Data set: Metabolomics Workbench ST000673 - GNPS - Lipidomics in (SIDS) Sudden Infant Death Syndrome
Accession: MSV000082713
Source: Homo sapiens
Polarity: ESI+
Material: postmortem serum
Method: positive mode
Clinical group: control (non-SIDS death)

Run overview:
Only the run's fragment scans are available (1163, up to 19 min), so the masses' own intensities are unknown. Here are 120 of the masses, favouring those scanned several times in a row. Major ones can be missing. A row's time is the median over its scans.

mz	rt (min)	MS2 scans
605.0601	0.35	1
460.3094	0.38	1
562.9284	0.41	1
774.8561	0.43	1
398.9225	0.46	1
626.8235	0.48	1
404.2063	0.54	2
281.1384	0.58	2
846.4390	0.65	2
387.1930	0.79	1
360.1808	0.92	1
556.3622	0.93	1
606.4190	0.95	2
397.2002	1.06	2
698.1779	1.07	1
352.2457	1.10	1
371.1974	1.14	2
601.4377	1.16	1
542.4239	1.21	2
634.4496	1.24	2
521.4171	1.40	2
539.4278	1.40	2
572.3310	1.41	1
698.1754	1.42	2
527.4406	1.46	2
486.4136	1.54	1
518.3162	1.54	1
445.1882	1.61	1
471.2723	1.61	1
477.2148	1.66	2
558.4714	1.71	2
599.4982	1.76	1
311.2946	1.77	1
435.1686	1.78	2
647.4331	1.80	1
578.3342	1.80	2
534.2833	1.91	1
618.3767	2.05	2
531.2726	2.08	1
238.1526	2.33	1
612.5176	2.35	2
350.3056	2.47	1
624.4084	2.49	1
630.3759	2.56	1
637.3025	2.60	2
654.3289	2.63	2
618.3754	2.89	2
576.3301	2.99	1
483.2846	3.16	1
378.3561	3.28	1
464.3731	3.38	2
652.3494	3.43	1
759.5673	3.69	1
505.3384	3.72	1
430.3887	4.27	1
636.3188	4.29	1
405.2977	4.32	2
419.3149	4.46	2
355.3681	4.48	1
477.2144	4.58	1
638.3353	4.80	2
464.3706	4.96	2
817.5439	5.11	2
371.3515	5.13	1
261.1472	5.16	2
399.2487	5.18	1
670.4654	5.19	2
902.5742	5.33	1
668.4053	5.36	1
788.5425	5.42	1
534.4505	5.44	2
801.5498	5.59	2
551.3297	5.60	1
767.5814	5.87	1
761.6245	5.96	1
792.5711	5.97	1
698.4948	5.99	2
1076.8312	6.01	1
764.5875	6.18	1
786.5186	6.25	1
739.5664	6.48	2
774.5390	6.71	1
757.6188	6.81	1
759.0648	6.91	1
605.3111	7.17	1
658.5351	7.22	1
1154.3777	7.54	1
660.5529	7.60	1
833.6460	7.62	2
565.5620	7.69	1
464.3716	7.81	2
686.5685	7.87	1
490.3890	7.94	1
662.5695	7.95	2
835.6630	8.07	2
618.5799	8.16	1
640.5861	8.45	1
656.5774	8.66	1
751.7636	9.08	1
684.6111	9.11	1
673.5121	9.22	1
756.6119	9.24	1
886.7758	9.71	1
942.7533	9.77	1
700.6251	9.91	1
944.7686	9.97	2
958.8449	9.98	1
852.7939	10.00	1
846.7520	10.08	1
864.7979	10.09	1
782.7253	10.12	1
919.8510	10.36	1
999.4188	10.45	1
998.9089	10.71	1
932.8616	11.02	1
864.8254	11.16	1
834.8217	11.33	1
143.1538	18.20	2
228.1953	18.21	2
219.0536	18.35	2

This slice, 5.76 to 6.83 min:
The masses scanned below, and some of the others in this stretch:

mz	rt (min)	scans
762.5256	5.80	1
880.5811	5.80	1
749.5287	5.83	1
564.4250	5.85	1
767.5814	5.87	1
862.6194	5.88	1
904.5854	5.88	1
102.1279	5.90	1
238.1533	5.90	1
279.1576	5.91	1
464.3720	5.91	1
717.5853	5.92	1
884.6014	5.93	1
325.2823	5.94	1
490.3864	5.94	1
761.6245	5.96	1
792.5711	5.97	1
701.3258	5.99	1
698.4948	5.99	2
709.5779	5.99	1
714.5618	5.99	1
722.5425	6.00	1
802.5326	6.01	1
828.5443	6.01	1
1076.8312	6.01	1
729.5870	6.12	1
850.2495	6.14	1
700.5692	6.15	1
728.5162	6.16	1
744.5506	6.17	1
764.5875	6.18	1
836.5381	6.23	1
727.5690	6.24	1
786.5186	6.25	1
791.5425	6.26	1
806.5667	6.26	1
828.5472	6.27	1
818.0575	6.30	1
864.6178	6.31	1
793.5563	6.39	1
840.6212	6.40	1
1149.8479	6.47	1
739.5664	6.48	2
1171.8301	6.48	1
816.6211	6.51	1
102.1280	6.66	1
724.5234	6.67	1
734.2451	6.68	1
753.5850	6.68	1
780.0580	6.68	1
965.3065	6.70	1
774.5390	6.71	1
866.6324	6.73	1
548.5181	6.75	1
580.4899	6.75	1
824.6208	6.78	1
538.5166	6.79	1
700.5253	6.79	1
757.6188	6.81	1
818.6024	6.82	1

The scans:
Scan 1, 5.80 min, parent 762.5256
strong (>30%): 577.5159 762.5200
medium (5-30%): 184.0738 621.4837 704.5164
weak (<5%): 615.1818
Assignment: Fragments are those of a phosphatidylserine. Mass fits PS 34:1, C40H76NO10P, as [M+H]+.
Fragment ions: m/z 577.5159 C37H69O4+ | m/z 621.4837 C34H70O7P+ | m/z 762.5200 C40H77NO10P+ (precursor)

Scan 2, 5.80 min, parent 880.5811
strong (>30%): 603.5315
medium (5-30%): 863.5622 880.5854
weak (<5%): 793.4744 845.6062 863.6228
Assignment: Likely formula C45H83O13P ([M+NH4]+, ion C45H87NO13P+). Likely class: Glycerophospholipids.
Fragment ions: m/z 603.5315 C39H71O4+ | m/z 863.5622 C45H84O13P+ (loss of NH3) | m/z 880.5854 C45H87NO13P+ (precursor)

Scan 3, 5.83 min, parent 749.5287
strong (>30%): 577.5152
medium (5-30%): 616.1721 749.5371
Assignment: Ion formula probably C40H78O10P+.

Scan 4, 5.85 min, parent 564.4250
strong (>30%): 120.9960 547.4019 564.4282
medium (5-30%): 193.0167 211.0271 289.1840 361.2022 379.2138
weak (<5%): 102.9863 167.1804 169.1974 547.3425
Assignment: Tentatively Propanoic acid, 3,3'-sulfonylbis-, didodecyl ester, CCCCCCCCCCCCOC(=O)CCS(=O)(=O)CCC(=O)OCCCCCCCCCCCC or a related isomer (C30H58O6S, [M+NH4]+).
Fragment ions: m/z 120.9960 C3H5O3S+ | m/z 193.0167 C6H9O5S+ | m/z 211.0271 C6H11O6S+ | m/z 289.1840 C15H29O3S+ | m/z 379.2138 C18H35O6S+ | m/z 547.4019 C30H59O6S+ (loss of NH3) | m/z 564.4282 C30H62NO6S+ (precursor)

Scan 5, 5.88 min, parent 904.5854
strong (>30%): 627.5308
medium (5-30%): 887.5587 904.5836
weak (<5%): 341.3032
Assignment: [M+NH4]+ of PI 38:4, C47H83O13P (rule-based lipid annotation).
Fragment ions: m/z 341.3032 C21H41O3+ | m/z 887.5587 C47H84O13P+ (loss of NH3) | m/z 904.5836 C47H87NO13P+ (precursor)

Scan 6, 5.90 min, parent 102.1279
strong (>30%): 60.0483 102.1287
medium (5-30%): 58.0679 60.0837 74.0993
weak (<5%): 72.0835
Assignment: Ion formula probably C6H16N+. Much of the strong signal is not assigned to this ion.

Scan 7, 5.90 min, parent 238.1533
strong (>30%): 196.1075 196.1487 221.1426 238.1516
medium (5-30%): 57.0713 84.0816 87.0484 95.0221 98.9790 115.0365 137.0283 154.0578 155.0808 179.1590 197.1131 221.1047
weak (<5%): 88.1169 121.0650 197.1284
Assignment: Neutral losses: C3H6 to 196.1075. Low-mass fragments fit 84.0816 C5H10N+. Possible markers: 84.0816 (lysine or pipecolate immonium). No confident formula. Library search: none.

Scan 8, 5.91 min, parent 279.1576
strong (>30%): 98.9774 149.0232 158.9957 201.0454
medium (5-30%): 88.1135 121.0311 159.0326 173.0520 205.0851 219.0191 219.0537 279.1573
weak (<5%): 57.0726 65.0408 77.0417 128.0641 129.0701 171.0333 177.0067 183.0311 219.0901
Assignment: Probably not a sample metabolite as such: calcium adduct ion, CaC10H27N2O4+.

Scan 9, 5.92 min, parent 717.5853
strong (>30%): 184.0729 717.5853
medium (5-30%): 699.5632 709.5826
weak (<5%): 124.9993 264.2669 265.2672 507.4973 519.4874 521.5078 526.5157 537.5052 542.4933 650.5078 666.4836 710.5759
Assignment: Level 3: SM 35:1;O2 | C40H81N2O6P | [M+H]+.
Fragment ions: m/z 184.0729 C5H15NO4P+ | m/z 264.2669 C18H34N+ | m/z 526.5157 C33H68NO3+ | m/z 537.5052 C38H65O+ | m/z 717.5853 C40H82N2O6P+ (precursor)

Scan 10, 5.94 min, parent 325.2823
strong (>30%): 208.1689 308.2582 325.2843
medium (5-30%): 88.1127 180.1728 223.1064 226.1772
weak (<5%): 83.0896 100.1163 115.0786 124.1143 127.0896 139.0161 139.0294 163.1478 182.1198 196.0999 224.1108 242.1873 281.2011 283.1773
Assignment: Neutral losses: NH3 to 308.2582. Tentative formulas, best first: C19H37N2O2+ 0.90. Top candidate: [M+H]+ of C19H36N2O2. Under C19H37N2O2+: fragment formulas: 308.2582 C19H34NO2+, 208.1689 C13H22NO+, 163.1478 C12H19+, 88.1127 C5H14N+. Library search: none.

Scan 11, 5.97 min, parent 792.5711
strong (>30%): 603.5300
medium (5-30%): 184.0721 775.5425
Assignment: phosphatidylglycerol (or its isomer BMP); PG 36:2; C42H79O10P; [M+NH4]+.
Fragment ions: m/z 775.5425 C42H80O10P+ (loss of NH3)

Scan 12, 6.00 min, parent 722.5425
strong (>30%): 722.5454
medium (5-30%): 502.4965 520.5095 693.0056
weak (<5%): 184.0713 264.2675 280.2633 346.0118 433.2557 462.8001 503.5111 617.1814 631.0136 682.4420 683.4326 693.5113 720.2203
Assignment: Composition C40H78NNaO6P+; not identified further. This ion alone may not settle the call.

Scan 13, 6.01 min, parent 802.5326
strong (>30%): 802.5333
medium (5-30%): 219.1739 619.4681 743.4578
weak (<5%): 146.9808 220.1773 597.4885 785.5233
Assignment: Probably PC 36:5, C44H78NO8P, as [M+Na]+.
Fragment ions: m/z 146.9808 C2H5NaO4P+ | m/z 219.1739 C15H23O+ | m/z 743.4578 C41H69NaO8P+ (loss of C3H9N) | m/z 802.5333 C44H78NNaO8P+ (precursor)

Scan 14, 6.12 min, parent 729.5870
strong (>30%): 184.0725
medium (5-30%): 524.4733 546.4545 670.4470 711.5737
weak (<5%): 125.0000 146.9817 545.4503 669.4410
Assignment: Lipid SM 36:2;O2 (C41H81N2O6P, [M+H]+); chains and positions are not fixed.
Fragment ions: m/z 184.0725 C5H15NO4P+

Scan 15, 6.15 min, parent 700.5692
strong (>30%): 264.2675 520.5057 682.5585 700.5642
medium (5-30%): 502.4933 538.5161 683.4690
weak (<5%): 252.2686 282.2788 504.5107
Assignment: Fragments are those of a hexosylceramide. Mass fits HexCer 18:1;O2/16:0, C40H77NO8, as [M+H]+.
Fragment ions: m/z 264.2675 C18H34N+ | m/z 282.2788 C18H36NO+ | m/z 520.5057 C34H66NO2+ | m/z 538.5161 C34H68NO3+ | m/z 682.5585 C40H76NO7+ (loss of H2O) | m/z 700.5642 C40H78NO8+ (precursor)

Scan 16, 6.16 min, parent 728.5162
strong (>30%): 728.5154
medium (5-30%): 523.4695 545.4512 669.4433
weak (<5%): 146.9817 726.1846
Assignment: Likely formula C38H76NO8P ([M+Na]+, ion C38H76NNaO8P+). Likely class: Glycerophospholipids.
Fragment ions: m/z 146.9817 C2H5NaO4P+ | m/z 669.4433 C35H67NaO8P+ (loss of C3H9N) | m/z 728.5154 C38H76NNaO8P+ (precursor)

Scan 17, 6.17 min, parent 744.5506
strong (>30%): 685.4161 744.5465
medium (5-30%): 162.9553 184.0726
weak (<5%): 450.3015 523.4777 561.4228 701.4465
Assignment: Ion formula probably C41H79NO8P+.

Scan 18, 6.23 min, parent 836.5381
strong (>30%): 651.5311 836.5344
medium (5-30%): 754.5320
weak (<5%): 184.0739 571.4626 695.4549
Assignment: Lipid: PS 40:6 (C46H78NO10P, [M+H]+). Sum composition; the individual chains are not resolved.

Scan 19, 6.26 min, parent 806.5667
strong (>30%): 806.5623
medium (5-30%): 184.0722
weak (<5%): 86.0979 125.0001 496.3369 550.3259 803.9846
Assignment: PC 38:6, C46H80NO8P, [M+H]+; phosphatidylcholine by its class-specific fragments.
Fragment ions: m/z 125.0001 C2H6O4P+ | m/z 184.0722 C5H15NO4P+ | m/z 496.3369 C24H51NO7P+ | m/z 806.5623 C46H81NO8P+ (precursor)

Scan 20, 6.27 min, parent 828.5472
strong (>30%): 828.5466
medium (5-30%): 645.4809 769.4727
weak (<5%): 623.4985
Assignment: Elutes with scan 19, and together they fit one molecule, C46H80NO8P, as [M+H]+ there and [M+Na]+ here. So this ion is probably C46H80NNaO8P+.
Fragment ions: m/z 769.4727 C43H71NaO8P+ (loss of C3H9N) | m/z 828.5466 C46H80NNaO8P+ (precursor)

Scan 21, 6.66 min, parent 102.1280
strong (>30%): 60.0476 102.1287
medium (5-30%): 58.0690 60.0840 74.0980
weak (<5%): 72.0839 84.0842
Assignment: Ion formula probably C6H16N+. Much of the strong signal is not assigned to this ion.

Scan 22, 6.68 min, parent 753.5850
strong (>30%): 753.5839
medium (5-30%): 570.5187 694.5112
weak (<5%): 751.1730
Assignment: Likely formula C41H83N2O6P ([M+Na]+, ion C41H83N2NaO6P+). Likely class: Sphingolipids.
Fragment ions: m/z 694.5112 C38H74NNaO6P+ (loss of C3H9N) | m/z 753.5839 C41H83N2NaO6P+ (precursor)

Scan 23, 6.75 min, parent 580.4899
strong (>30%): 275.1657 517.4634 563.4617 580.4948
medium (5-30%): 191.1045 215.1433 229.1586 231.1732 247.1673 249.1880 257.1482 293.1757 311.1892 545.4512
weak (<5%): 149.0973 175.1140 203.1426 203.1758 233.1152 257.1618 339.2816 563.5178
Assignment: Likely formula C35H62O5 ([M+NH4]+, ion C35H66NO5+).

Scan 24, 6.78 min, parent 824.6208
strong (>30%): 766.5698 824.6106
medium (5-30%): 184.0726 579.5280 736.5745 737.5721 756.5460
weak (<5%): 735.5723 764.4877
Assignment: Ion formula probably C47H87NO8P+.
Fragment ions: m/z 184.0726 C5H15NO4P+ | m/z 766.5698 C44H81NO7P+ (loss of C3H6O) | m/z 824.6106 C47H87NO8P+ (precursor)

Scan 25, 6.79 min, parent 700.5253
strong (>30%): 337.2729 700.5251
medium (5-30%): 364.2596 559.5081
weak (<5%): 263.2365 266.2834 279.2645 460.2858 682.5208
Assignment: Tentatively the lipid PE O-34:3 (C39H74NO7P, [M+H]+).
Fragment ions: m/z 337.2729 C21H37O3+ | m/z 364.2596 C18H39NO4P+ | m/z 460.2858 C23H43NO6P+ | m/z 559.5081 C37H67O3+ | m/z 682.5208 C39H73NO6P+ (loss of H2O) | m/z 700.5251 C39H75NO7P+ (precursor)

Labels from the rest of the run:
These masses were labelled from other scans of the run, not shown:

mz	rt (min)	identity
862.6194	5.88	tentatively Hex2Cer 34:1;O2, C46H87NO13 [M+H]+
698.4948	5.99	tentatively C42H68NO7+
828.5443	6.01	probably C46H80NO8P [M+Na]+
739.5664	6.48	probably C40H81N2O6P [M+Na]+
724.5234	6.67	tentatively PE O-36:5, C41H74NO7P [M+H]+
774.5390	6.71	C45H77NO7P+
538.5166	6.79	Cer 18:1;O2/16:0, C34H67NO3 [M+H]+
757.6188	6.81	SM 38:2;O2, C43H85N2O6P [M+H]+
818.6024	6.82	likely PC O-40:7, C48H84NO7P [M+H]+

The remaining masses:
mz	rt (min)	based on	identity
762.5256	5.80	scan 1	PS 34:1, C40H76NO10P [M+H]+
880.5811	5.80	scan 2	probably C45H83O13P [M+NH4]+
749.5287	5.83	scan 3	tentatively C40H78O10P+
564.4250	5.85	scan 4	tentatively Propanoic acid, 3,3'-sulfonylbis-, didodecyl ester or an isomer, C30H58O6S [M+NH4]+, usually a lab contaminant
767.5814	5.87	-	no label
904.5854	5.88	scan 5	PI 38:4, C47H83O13P [M+NH4]+
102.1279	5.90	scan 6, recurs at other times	tentatively C6H16N+ (the spectrum may be mixed) (perhaps background, or a peak's tail)
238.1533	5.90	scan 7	no label
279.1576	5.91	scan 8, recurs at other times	probably a calcium adduct ion (perhaps background, or a peak's tail)
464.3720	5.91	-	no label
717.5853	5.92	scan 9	SM 35:1;O2, C40H81N2O6P [M+H]+
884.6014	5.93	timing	probably [M+Na]+ of the molecule that gives 862.6194 (tentatively Hex2Cer 34:1;O2)
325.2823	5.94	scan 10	no label
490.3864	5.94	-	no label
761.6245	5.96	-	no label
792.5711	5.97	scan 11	PG 36:2 or its isomer BMP, C42H79O10P [M+NH4]+
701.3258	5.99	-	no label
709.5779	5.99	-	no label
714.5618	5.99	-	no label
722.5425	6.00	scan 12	probably C40H78NNaO6P+
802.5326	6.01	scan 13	likely PC 36:5, C44H78NO8P [M+Na]+
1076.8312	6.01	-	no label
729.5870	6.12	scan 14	SM 36:2;O2, C41H81N2O6P [M+H]+
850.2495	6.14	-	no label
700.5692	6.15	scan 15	HexCer 18:1;O2/16:0, C40H77NO8 [M+H]+
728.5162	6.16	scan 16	probably C38H76NO8P [M+Na]+
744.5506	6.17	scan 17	tentatively C41H79NO8P+
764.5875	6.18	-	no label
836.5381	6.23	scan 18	PS 40:6, C46H78NO10P [M+H]+
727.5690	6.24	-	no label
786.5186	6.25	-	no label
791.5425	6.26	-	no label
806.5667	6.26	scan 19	PC 38:6, C46H80NO8P [M+H]+
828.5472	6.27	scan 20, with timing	probably [M+Na]+ of the molecule that gives 806.5667 (PC 38:6)
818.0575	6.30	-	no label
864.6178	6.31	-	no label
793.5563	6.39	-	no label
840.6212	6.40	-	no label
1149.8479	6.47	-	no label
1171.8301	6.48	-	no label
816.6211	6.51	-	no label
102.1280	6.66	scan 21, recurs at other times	tentatively C6H16N+ (the spectrum may be mixed) (perhaps background, or a peak's tail)
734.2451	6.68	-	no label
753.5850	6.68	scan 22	probably C41H83N2O6P [M+Na]+
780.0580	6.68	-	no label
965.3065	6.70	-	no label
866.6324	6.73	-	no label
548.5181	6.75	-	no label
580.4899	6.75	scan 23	probably C35H62O5 [M+NH4]+
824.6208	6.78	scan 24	tentatively C47H87NO8P+
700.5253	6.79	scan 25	tentatively PE O-34:3, C39H74NO7P [M+H]+

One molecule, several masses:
- At 5.88 min, 2 masses probably come from one molecule, tentatively Hex2Cer 34:1;O2 (C46H87NO13): 862.6194 [M+H]+ and 884.6014 [M+Na]+.
- At 6.26 min, 2 masses probably come from one molecule, PC 38:6 (C46H80NO8P): 806.5667 [M+H]+ and 828.5472 [M+Na]+.